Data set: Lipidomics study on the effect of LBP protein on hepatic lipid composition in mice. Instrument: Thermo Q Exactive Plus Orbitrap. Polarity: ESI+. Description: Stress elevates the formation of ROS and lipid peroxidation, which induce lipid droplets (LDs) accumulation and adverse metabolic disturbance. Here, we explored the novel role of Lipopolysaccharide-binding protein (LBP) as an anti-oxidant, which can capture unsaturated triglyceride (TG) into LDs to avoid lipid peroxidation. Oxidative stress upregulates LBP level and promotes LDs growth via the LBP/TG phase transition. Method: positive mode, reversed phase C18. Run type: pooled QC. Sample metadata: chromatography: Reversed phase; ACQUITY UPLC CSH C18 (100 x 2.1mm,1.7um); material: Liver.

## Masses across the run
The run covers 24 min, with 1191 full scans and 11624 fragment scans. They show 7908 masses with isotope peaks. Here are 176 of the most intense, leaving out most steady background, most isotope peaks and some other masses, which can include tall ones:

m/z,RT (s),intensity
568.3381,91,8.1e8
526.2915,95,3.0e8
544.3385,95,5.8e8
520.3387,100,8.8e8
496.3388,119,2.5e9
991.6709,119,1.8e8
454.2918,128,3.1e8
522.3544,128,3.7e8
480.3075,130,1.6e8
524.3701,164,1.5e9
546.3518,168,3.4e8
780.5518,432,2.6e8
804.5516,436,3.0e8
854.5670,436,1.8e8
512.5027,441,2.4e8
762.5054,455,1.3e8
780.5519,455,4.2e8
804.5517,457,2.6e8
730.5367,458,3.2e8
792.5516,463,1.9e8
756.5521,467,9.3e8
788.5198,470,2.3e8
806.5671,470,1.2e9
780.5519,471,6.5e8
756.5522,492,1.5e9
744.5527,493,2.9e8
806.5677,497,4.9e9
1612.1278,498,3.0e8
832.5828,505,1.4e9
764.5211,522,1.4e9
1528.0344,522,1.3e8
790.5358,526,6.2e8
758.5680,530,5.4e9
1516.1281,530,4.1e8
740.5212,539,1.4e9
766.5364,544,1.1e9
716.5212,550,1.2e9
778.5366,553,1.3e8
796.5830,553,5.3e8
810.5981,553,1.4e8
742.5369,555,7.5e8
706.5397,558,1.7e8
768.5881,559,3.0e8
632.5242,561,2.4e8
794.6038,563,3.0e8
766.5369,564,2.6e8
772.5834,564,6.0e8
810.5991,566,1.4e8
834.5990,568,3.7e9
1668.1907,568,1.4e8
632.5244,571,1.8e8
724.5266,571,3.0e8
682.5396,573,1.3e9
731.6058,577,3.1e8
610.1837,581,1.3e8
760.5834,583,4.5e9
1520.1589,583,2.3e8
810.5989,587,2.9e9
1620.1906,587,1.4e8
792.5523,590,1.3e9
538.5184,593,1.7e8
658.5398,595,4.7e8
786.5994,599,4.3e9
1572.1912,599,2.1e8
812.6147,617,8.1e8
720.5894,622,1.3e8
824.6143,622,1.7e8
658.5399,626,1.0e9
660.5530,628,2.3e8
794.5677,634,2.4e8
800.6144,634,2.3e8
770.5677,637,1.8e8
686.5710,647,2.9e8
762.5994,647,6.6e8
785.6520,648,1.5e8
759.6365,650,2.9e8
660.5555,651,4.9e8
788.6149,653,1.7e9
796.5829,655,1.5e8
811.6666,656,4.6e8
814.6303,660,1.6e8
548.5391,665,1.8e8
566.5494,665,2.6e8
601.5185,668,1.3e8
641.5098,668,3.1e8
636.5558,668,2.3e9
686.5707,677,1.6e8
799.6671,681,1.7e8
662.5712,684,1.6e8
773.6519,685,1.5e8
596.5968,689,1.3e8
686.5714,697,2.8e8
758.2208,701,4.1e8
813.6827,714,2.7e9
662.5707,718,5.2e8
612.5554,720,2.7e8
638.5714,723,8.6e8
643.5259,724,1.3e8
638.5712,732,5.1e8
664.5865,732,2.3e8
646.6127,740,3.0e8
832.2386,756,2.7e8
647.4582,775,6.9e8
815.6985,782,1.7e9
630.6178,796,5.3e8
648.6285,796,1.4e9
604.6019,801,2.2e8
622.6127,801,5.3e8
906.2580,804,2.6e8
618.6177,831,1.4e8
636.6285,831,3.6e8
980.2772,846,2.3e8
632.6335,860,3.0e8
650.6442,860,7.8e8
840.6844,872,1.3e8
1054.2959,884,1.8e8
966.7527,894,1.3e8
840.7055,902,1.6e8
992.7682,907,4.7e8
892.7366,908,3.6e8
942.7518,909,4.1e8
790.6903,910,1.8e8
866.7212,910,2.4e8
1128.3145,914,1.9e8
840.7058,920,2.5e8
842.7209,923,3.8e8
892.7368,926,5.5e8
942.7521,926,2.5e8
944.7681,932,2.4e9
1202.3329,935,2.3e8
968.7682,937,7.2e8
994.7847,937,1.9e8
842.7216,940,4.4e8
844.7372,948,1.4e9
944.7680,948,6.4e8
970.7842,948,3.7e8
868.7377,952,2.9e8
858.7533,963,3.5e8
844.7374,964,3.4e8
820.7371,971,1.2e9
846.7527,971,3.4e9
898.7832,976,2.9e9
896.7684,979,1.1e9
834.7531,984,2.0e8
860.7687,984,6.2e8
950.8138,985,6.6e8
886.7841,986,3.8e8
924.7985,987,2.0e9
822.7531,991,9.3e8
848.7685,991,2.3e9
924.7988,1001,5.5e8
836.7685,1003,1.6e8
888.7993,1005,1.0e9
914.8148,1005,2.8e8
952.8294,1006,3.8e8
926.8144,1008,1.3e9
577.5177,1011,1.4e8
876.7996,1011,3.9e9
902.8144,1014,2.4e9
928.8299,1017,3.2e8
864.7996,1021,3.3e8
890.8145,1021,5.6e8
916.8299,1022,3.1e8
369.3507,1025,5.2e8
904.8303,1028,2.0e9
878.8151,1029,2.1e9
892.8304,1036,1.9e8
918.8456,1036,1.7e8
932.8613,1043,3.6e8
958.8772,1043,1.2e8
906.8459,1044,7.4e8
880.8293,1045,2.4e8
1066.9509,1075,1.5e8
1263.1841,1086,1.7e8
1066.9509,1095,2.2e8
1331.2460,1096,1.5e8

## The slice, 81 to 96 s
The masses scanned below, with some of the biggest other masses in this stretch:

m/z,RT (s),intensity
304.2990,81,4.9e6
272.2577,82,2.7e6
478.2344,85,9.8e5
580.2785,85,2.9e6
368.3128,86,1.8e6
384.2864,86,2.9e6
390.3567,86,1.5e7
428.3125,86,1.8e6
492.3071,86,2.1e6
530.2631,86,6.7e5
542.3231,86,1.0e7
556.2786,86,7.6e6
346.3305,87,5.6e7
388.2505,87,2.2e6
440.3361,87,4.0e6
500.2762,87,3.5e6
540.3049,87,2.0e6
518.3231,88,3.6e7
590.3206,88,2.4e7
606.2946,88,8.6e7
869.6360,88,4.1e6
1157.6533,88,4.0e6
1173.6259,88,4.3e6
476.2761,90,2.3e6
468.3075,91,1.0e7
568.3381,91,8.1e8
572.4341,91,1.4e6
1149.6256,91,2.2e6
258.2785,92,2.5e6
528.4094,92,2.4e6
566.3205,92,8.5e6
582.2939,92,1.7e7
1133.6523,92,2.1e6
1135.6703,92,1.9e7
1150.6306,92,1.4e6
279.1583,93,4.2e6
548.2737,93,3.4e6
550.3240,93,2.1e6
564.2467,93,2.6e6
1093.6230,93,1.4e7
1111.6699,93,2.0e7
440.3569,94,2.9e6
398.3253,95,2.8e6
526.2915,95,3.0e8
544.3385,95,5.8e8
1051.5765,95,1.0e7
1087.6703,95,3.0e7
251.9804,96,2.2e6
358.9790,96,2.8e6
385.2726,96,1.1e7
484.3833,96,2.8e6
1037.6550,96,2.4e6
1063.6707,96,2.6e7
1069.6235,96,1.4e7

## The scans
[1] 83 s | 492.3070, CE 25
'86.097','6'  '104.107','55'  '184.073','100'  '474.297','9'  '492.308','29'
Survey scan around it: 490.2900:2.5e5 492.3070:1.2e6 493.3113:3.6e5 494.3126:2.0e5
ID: Assigned ions: 474.297 C24H45NO6P+, 184.073 C5H15NO4P+, 104.107 C5H14NO+. lysophosphatidylcholine; LPC 16:2; C24H46NO7P; [M+H]+.

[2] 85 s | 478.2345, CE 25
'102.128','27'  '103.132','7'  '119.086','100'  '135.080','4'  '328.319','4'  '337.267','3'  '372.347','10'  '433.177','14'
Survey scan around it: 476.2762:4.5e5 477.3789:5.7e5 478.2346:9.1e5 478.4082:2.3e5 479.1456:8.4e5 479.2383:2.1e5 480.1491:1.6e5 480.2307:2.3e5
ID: Small ions: 119.086 C9H11+, 102.128 C6H16N+. No confident formula. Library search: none.

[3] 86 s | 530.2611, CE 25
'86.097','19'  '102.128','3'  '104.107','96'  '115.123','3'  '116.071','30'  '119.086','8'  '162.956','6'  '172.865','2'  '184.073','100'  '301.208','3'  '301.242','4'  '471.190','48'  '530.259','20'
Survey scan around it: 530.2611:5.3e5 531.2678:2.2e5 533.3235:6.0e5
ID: Elutes with scan 1, and the two masses fit one molecule, C24H46NO7P, as [M+H]+ there and [M+K]+ here. Going by this scan only: Neutral losses: C3H9N to 471.190. Small ions: 119.086 C9H11+, 116.071 C5H10NO2+, 104.107 C5H14NO+, 86.097 C5H12N+. No confident formula. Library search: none.

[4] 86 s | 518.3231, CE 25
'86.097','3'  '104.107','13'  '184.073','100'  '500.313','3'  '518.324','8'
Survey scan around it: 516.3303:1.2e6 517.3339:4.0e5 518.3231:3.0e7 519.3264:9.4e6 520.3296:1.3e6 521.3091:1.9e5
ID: Fragments: 184.073 C5H15NO4P+, 104.107 C5H14NO+. Level 3: LPC 18:3 | C26H48NO7P | [M+H]+. Double-bond position and branching are not determined.

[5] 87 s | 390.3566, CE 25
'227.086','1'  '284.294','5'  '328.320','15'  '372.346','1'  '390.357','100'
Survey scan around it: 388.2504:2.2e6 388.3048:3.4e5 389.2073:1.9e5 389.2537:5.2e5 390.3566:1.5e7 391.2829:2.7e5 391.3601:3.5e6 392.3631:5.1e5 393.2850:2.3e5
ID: Ion formula C22H48NO4+; adduct and structure open. A better scan would help confirm this.

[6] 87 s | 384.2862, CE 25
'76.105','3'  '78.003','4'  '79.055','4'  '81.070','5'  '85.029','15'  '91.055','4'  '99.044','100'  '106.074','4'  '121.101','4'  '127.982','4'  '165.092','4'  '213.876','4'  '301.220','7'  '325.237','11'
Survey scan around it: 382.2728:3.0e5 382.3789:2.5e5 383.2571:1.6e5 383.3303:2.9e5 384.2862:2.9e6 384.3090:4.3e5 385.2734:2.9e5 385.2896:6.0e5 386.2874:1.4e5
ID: [M+K]+ of C20H43NO3; a weak lead is 2-[2-(2-hydroxyethoxy)ethyl-tetradecylamino]ethanol, CCCCCCCCCCCCCCN(CCO)CCOCCO or something close to it. (p = 0.59) Likely class: Organonitrogen compounds. Another ion of the same compound would help confirm this.

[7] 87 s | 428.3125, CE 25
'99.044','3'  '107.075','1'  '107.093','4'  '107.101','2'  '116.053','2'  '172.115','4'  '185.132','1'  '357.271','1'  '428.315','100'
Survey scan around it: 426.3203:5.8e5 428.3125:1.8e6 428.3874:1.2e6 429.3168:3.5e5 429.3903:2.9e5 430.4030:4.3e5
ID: Tentative composition C22H47KNO4+. Another ion of the same compound would help confirm this.

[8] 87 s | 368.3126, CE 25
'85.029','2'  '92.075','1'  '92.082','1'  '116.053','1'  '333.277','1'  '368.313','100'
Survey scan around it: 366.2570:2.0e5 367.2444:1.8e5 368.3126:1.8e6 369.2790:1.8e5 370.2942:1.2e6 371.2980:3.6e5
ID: Elutes with scan 6, and the two masses fit one molecule, C20H43NO3, as [M+K]+ there and [M+Na]+ here. So this ion is probably C20H43NNaO3+.

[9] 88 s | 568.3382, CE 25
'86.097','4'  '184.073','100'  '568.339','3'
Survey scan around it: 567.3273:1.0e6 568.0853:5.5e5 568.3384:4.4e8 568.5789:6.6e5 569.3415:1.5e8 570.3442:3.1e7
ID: Peaks explained: 184.073 C5H15NO4P+, 86.097 C5H12N+. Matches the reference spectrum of LPC 22:6: C30H50NO7P, ion [M+H]+. Compound class: lysophosphatidylcholine.

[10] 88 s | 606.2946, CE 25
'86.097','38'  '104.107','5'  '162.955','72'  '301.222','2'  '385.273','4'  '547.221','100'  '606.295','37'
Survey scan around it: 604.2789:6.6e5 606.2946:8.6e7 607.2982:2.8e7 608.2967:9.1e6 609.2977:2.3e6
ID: Comes out with scan 9, and the two masses fit one molecule, C30H50NO7P, as [M+H]+ there and [M+K]+ here. Likely the lipid LPC 22:6 (C30H50NO7P, [M+K]+). Another ion of the same compound would help confirm this. (p = 0.79)

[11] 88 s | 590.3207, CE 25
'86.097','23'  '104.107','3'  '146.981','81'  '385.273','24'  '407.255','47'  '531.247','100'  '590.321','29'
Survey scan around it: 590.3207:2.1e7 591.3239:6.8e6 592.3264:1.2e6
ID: Comes out with scan 9, and the two masses fit one molecule, C30H50NO7P, as [M+H]+ there and [M+Na]+ here. Assigned ions: 531.247 C27H41NaO7P+, 146.981 C2H5NaO4P+, 86.097 C5H12N+. Likely the lipid LPC 22:6 (C30H50NO7P, [M+Na]+). (p = 0.73)

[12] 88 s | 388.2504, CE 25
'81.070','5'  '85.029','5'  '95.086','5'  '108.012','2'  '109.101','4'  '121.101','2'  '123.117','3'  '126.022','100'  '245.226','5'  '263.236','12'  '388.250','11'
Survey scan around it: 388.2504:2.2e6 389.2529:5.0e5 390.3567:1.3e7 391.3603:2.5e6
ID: Assigned ions: 126.022 C2H8NO3S+, 85.029 C4H5O2+. C20H38NO4S+; most likely C20H37NO4S as [M+H]+. No structure assigned. (p = 0.95) Likely class: Fatty Acyls.

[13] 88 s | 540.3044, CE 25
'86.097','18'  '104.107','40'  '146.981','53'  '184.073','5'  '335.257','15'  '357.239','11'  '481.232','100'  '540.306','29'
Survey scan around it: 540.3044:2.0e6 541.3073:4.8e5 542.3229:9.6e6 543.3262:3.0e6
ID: Elutes with scan 4, and the two masses fit one molecule, C26H48NO7P, as [M+H]+ there and [M+Na]+ here. Neutral losses: C3H9N to 481.232. Assigned ions: 481.232 C23H39NaO7P+, 146.981 C2H5NaO4P+. A weak lead: LPC 18:3, C26H48NO7P, [M+Na]+. (p = 0.63)

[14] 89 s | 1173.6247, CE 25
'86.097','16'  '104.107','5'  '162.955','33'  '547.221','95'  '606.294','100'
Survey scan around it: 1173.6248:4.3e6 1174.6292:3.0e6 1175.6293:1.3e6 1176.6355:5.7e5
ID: Appears at about the same time as scan 9, and the two masses fit one molecule, C30H50NO7P, as [M+H]+ there and [2M+K]+ here. The ion is then C60H100KN2O14P2+.

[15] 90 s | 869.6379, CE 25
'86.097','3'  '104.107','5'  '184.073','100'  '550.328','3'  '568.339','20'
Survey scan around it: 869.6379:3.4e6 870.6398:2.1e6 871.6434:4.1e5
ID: Fragments: 568.339 C30H51NO7P+, 184.073 C5H15NO4P+, 104.107 C5H14NO+. A weak lead: PC 40:5;O, C48H86NO9P, [M+NH4]+. (p = 0.57)

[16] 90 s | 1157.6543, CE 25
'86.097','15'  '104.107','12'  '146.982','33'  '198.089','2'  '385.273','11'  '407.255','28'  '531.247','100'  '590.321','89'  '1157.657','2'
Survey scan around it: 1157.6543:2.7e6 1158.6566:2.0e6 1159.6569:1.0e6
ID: Comes out with scan 9, and the two masses fit one molecule, C30H50NO7P, as [M+H]+ there and [2M+Na]+ here. So this ion is probably C60H100N2NaO14P2+.

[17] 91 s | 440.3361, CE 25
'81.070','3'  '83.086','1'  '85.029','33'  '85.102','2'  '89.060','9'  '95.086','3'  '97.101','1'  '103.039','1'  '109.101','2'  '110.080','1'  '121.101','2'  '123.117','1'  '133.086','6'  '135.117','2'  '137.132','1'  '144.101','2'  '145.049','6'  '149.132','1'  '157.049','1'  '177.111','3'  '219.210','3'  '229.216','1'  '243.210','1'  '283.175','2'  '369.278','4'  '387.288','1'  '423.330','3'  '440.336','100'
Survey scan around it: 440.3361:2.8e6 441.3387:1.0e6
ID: Fragments: 369.278 C25H37O2+, 219.210 C16H27+, 145.049 C6H9O4+, 95.086 C7H11+, 85.029 C4H5O2+, 81.070 C6H9+. acylcarnitine; CAR 18:2;O; C25H45NO5; [M+H]+.

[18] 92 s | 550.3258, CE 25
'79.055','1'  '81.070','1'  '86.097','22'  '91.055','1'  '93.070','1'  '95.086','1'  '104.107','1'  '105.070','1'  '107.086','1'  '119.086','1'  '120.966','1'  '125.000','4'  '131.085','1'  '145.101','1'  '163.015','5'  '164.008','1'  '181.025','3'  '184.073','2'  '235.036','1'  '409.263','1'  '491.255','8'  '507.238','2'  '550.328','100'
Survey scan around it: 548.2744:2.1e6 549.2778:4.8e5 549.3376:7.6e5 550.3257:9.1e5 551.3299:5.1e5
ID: Neutral losses: C3H9N to 491.255. Assigned product ions: 491.255 C27H40O6P+, 86.097 C5H12N+. Tentative composition C30H49NO6P+. (p = 0.64). Likely class: Glycerophospholipids.
Candidates for C30H49NO6P [M]+, with the chance of each: 0.09 CCC=CCC=CCC=CCC=CCC=CCC=CCCC(=O)OCC1COP(=O)(OCC[N+](C)(C)C)O1 (in silico); 0.91 something else

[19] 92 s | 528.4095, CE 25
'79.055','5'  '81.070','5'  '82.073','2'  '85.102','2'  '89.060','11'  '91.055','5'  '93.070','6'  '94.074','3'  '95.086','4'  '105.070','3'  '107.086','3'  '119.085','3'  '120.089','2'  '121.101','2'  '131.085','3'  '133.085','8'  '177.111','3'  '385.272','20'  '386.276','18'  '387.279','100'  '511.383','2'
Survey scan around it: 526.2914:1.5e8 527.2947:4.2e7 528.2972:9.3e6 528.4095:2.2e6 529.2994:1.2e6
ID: Fragments: 133.085 C6H13O3+, 89.060 C4H9O2+. Ion formula C26H58NO9+; adduct and structure open. The spectrum may be mixed.

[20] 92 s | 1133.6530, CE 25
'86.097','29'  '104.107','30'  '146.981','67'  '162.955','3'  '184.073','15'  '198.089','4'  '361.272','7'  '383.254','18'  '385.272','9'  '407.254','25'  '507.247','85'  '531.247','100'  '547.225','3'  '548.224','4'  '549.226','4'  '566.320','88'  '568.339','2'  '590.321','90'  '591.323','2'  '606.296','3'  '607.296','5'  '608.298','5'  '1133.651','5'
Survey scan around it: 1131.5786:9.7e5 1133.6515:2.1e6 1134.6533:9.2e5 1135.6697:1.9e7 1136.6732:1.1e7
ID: Small ions: 104.107 C5H14NO+, 86.097 C5H12N+. No confident formula. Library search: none.

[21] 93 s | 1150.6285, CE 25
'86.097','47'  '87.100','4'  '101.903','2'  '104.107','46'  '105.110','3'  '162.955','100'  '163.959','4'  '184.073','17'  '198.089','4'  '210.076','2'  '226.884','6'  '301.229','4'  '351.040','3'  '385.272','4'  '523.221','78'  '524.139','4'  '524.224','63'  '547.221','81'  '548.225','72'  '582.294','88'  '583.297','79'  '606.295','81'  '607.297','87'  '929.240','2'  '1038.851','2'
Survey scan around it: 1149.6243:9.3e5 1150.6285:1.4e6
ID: Small ions: 104.107 C5H14NO+, 86.097 C5H12N+. No confident formula. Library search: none.

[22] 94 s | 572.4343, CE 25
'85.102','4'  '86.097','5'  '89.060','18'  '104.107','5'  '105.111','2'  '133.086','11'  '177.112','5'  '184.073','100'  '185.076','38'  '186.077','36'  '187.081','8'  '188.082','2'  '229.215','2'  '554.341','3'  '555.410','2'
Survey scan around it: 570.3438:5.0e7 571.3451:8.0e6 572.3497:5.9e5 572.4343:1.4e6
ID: Small ions: 104.107 C5H14NO+, 89.060 C4H9O2+. No confident formula. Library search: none.

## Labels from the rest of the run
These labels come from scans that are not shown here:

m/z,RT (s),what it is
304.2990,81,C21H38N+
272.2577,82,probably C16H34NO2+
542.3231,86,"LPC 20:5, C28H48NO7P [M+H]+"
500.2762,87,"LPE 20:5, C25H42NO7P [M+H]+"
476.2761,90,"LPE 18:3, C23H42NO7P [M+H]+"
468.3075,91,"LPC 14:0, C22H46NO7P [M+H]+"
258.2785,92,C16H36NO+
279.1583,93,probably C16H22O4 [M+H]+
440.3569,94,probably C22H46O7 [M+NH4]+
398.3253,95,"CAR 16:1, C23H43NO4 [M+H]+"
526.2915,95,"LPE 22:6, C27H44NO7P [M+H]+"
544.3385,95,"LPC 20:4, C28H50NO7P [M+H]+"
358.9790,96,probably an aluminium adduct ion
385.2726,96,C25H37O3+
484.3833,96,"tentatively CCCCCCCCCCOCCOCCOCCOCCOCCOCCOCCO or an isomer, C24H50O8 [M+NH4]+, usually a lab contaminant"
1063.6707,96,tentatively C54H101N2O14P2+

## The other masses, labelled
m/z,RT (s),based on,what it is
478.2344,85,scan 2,unknown
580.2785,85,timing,probably [M+K]+ of the molecule that gives 542.3231 (LPC 20:5)
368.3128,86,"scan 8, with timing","probably [M+Na]+ of the molecule that gives 384.2864 (C20H43NO3), usually a lab contaminant"
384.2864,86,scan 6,"tentatively 2-[2-(2-hydroxyethoxy)ethyl-tetradecylamino]ethanol or an isomer, C20H43NO3 [M+K]+, usually a lab contaminant"
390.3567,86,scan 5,probably C22H48NO4+
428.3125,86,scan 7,tentatively C22H47KNO4+
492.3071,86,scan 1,"LPC 16:2, C24H46NO7P [M+H]+"
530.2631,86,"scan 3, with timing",probably [M+K]+ of the molecule that gives 492.3071 (LPC 16:2)
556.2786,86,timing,probably [M+K]+ of the molecule that gives 518.3231 (LPC 18:3)
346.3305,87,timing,"probably [M+H]+ of the molecule that gives 384.2864 (C20H43NO3), usually a lab contaminant"
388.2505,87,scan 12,probably C20H37NO4S [M+H]+
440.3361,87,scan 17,"CAR 18:2;O, C25H45NO5 [M+H]+"
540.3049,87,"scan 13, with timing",probably [M+Na]+ of the molecule that gives 518.3231 (LPC 18:3)
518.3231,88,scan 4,"LPC 18:3, C26H48NO7P [M+H]+"
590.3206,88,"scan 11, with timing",probably [M+Na]+ of the molecule that gives 568.3381 (putatively LPC 22:6)
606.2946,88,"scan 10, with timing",probably [M+K]+ of the molecule that gives 568.3381 (putatively LPC 22:6)
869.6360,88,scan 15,"tentatively PC 40:5;O, C48H86NO9P [M+NH4]+"
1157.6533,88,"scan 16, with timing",probably [2M+Na]+ of the molecule that gives 568.3381 (putatively LPC 22:6)
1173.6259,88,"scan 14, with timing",probably [2M+K]+ of the molecule that gives 568.3381 (putatively LPC 22:6)
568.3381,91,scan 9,"putatively LPC 22:6, C30H50NO7P [M+H]+"
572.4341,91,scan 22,unknown
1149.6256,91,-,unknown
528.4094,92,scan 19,probably C26H58NO9+ (the spectrum may be mixed)
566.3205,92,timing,probably [M+Na]+ of the molecule that gives 544.3385 (LPC 20:4)
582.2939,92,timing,probably [M+K]+ of the molecule that gives 544.3385 (LPC 20:4)
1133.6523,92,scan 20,unknown
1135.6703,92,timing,probably [2M+H]+ of the molecule that gives 568.3381 (putatively LPC 22:6)
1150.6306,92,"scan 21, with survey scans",probably an isotope peak of 1149.6256
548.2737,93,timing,probably [M+Na]+ of the molecule that gives 526.2915 (LPE 22:6)
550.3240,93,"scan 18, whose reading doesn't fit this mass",unknown
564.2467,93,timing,probably [M+K]+ of the molecule that gives 526.2915 (LPE 22:6)
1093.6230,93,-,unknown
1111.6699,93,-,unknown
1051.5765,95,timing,probably [2M+H]+ of the molecule that gives 526.2915 (LPE 22:6)
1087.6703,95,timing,probably [2M+H]+ of the molecule that gives 544.3385 (LPC 20:4)
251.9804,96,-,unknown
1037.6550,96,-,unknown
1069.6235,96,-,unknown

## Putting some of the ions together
- At 86 s, 2 masses probably come from one molecule, LPC 16:2 (C24H46NO7P): 492.3071 [M+H]+ and 530.2631 [M+K]+.
- At 86 s, 2 masses probably come from one molecule, LPC 20:5 (C28H48NO7P): 542.3231 [M+H]+ and 580.2785 [M+K]+.
- At 86 s, 3 masses probably come from one molecule, tentatively 2-[2-(2-hydroxyethoxy)ethyl-tetradecylamino]ethanol or an isomer (C20H43NO3), usually a lab contaminant: 384.2864 [M+K]+, 346.3305 [M+H]+ and 368.3128 [M+Na]+.
- At 88 s, 3 masses probably come from one molecule, LPC 18:3 (C26H48NO7P): 518.3231 [M+H]+, 540.3049 [M+Na]+ and 556.2786 [M+K]+.
- At 91 s, 6 masses probably come from one molecule, putatively LPC 22:6 (C30H50NO7P): 568.3381 [M+H]+, 590.3206 [M+Na]+, 606.2946 [M+K]+, 1135.6703 [2M+H]+, 1157.6533 [2M+Na]+ and 1173.6259 [2M+K]+.
- At 95 s, 4 masses probably come from one molecule, LPC 20:4 (C28H50NO7P): 544.3385 [M+H]+, 566.3205 [M+Na]+, 582.2939 [M+K]+ and 1087.6703 [2M+H]+.
- At 95 s, 4 masses probably come from one molecule, LPE 22:6 (C27H44NO7P): 526.2915 [M+H]+, 548.2737 [M+Na]+, 564.2467 [M+K]+ and 1051.5765 [2M+H]+.